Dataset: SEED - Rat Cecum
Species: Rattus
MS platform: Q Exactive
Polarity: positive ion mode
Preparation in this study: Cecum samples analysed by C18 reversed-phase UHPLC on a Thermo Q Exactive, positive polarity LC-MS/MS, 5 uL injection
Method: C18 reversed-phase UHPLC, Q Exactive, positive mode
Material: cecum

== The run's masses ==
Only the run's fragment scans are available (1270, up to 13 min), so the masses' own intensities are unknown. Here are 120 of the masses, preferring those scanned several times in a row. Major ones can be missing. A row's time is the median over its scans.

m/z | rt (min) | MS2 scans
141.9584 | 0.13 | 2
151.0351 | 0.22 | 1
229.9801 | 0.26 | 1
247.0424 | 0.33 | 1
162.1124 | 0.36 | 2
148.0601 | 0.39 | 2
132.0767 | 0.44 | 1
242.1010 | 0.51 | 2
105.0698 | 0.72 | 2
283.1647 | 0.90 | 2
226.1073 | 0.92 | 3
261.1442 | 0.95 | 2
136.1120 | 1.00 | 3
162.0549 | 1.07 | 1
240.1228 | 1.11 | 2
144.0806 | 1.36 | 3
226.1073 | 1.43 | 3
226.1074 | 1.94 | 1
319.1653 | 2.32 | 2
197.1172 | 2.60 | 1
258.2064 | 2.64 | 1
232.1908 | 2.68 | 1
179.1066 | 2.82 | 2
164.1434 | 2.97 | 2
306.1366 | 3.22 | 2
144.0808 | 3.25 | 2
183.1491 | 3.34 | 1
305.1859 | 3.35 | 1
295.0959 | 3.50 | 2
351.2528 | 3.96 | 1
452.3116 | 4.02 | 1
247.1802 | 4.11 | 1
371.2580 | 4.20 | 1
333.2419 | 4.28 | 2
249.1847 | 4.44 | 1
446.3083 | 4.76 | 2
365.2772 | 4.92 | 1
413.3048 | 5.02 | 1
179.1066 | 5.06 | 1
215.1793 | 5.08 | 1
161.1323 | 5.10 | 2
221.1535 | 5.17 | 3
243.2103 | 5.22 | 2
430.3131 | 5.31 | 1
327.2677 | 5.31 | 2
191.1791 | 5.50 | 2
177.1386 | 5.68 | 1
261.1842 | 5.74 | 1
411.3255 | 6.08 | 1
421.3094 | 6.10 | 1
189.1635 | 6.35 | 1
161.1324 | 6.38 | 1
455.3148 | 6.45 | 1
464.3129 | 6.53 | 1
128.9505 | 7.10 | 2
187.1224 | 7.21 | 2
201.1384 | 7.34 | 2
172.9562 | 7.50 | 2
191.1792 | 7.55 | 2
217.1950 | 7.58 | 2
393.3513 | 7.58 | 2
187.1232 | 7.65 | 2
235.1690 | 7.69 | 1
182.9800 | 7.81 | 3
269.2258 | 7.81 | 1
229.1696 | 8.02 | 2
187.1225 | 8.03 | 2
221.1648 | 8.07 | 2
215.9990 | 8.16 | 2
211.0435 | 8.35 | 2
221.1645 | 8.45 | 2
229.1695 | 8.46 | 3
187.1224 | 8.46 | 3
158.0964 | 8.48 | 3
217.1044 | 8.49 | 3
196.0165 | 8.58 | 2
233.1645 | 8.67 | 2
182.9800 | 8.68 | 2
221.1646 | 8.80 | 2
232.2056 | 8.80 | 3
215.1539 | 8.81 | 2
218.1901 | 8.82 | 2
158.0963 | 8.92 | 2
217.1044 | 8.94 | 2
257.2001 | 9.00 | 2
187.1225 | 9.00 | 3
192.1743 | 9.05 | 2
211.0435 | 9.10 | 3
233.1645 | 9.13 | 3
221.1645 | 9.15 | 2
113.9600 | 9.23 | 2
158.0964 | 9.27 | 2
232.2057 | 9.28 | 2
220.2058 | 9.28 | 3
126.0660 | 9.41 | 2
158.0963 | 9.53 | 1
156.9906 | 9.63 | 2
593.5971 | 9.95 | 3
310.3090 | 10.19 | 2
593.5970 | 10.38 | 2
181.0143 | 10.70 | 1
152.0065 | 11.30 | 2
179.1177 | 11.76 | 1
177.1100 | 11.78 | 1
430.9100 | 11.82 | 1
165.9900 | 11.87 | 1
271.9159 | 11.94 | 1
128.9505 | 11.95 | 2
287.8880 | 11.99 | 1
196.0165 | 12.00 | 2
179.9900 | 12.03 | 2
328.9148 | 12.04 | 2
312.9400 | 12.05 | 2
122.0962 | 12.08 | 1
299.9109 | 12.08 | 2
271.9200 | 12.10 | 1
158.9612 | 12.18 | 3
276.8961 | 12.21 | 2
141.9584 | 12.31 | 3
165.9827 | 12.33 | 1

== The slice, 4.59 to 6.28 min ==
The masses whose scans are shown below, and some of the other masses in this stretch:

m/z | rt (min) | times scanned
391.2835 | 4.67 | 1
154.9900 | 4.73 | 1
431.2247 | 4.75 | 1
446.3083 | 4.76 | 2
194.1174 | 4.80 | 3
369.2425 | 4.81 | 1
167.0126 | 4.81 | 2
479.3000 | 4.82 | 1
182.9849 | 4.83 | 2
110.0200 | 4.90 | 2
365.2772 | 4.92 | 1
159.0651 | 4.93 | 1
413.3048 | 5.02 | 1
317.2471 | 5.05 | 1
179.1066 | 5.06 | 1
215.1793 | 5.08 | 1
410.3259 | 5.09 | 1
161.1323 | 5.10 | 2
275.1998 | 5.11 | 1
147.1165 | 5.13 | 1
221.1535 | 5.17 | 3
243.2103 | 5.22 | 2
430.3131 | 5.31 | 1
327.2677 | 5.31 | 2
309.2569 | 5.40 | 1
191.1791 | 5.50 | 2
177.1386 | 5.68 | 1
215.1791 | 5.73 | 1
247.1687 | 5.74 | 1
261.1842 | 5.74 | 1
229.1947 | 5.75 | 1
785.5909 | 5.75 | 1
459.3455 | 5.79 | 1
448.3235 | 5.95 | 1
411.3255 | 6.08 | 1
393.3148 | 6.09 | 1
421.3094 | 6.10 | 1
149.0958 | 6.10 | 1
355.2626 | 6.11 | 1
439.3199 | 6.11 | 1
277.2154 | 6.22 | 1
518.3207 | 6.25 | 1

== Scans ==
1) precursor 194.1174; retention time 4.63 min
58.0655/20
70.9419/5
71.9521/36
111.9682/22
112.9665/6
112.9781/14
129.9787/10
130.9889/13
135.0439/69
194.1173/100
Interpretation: Mass differences fit C3H9N to 135.0439. Likely formula C11H16NO2 ([M]+, ion C11H16NO2+).

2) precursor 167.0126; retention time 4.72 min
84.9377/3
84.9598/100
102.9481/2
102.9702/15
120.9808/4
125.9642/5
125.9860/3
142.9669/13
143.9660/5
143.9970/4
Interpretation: Likely inorganic or metal-containing ion.

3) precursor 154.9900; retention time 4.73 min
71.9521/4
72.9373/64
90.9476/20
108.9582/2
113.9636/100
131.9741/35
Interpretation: Likely inorganic or metal-containing ion.

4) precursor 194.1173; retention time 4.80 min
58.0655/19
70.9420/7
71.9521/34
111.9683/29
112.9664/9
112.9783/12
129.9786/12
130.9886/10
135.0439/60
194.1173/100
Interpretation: Mass differences fit C3H9N to 135.0439. Likely formula C11H16NO2 ([M]+, ion C11H16NO2+).

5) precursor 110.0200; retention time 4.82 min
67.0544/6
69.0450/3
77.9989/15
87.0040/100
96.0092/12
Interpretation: Likely inorganic or metal-containing ion. A better scan would help confirm this.

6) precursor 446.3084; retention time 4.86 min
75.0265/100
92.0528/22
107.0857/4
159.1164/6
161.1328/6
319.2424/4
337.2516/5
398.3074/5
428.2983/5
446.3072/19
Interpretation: Ion formula probably C27H44NO2S+.
Candidates, with the chance of each:
  CSCCNC(=O)CCC(C)C1CCC2C3C(O)C(O)C4CC(O)CCC4(C)C3CCC12C as [M+H-2H2O]+ (0.17)
  CSCCNC(=O)CCC(C)C1CCC2C3C(O)CC4CC(=O)CCC4(C)C3CCC12C as [M+H-H2O]+ (in silico) (0.06)
  something else (0.77)

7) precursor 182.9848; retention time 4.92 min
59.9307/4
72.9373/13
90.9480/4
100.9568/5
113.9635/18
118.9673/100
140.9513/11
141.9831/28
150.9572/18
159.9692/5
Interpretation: Likely inorganic or metal-containing ion.

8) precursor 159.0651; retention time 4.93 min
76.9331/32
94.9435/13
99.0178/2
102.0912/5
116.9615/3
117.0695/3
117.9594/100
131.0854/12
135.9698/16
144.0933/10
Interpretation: Likely inorganic or metal-containing ion.

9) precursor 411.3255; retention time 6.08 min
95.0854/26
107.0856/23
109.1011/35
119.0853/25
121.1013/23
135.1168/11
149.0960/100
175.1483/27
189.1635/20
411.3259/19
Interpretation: The ion is C28H43O2+.

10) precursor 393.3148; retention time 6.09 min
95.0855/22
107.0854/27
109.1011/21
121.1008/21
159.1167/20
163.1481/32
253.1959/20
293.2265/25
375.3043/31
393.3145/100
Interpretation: The ion is C28H41O+.

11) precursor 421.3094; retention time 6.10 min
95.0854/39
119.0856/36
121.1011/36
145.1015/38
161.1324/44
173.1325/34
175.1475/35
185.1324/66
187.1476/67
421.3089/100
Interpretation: The ion is C29H41O2+.

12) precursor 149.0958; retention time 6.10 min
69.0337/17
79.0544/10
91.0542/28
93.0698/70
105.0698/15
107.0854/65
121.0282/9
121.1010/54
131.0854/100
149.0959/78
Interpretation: The ion is C10H13O+.

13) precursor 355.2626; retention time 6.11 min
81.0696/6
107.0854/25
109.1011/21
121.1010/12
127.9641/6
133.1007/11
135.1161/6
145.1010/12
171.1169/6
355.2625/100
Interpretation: The ion is C24H35O2+.
Candidates, with the chance of each:
  CC=CC(C)C1CCC2C3CC(=O)C4=CC(=O)CCC4(C)C3CCC12C as [M+H]+ (0.30)
  CCCC(C)C1CCC2C3C(=O)CC4CC(=O)CCC4(C)C3CC(=O)C12C as [M+H-H2O]+ (0.04)
  something else (0.66)

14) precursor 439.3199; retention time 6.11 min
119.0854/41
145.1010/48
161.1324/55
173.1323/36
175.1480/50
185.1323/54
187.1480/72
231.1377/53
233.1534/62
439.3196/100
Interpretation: Level 3: related to the [M+H-H2O]+ ion of 3-Hydroxy-11-ursen-28,13-olide, CC1CCC23CCC4(C)C5(C)CCC6C(C)(C)C(O)CCC6(C)C5C=CC4(OC2=O)C3C1C, with +O -CH2 (+1.9793 Da). Ion formula C29H43O3+. The link is tentative.

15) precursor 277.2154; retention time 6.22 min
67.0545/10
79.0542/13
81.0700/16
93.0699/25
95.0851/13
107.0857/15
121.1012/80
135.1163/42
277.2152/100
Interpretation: The ion is C18H29O2+. Class: Fatty Acyls.

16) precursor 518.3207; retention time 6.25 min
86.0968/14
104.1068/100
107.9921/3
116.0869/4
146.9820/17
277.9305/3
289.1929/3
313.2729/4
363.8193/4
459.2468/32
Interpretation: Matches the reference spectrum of LPC 16:0: C24H50NO7P, ion [M+Na]+. Compound class: lysophosphatidylcholine.

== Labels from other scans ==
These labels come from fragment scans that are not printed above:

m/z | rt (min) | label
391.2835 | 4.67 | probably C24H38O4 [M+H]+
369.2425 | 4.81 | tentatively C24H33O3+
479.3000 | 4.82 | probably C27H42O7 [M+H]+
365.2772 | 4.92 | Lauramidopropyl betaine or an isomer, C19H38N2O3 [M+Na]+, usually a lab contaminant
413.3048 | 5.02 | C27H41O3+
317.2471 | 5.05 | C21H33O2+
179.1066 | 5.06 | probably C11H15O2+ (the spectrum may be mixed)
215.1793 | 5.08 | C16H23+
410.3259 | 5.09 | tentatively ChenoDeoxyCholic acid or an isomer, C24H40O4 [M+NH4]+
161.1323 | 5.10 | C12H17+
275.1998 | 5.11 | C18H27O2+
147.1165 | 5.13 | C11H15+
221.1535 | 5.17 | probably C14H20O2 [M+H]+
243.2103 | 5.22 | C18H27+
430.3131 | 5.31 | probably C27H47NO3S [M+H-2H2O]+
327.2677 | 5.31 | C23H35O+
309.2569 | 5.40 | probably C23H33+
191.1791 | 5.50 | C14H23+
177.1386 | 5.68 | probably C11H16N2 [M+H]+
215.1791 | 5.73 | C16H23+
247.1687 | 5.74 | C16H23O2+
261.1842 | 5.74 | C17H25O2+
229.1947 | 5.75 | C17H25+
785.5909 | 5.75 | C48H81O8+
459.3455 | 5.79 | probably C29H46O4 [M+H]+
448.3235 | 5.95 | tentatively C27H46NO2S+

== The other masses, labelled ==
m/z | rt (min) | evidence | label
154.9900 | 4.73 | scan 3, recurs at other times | probably an inorganic or metal-containing ion (perhaps background, or a peak's tail)
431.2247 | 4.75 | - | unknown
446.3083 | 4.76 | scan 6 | tentatively C27H44NO2S+
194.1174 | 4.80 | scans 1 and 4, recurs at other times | probably C11H16NO2 [M]+ (perhaps background, or a peak's tail)
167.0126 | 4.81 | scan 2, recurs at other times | probably an inorganic or metal-containing ion (perhaps background, or a peak's tail)
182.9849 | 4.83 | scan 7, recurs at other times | probably an inorganic or metal-containing ion (perhaps background, or a peak's tail)
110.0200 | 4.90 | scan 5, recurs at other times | probably an inorganic or metal-containing ion (perhaps background, or a peak's tail)
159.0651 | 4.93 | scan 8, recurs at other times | probably an inorganic or metal-containing ion (perhaps background, or a peak's tail)
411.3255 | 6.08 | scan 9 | C28H43O2+
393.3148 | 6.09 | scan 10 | C28H41O+
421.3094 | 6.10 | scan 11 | C29H41O2+
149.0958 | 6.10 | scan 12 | C10H13O+
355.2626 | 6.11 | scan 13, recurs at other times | C24H35O2+ (perhaps background, or a peak's tail)
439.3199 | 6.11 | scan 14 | C29H43O3+
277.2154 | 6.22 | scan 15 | C18H29O2+
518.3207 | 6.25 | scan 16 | putatively LPC 16:0, C24H50NO7P [M+Na]+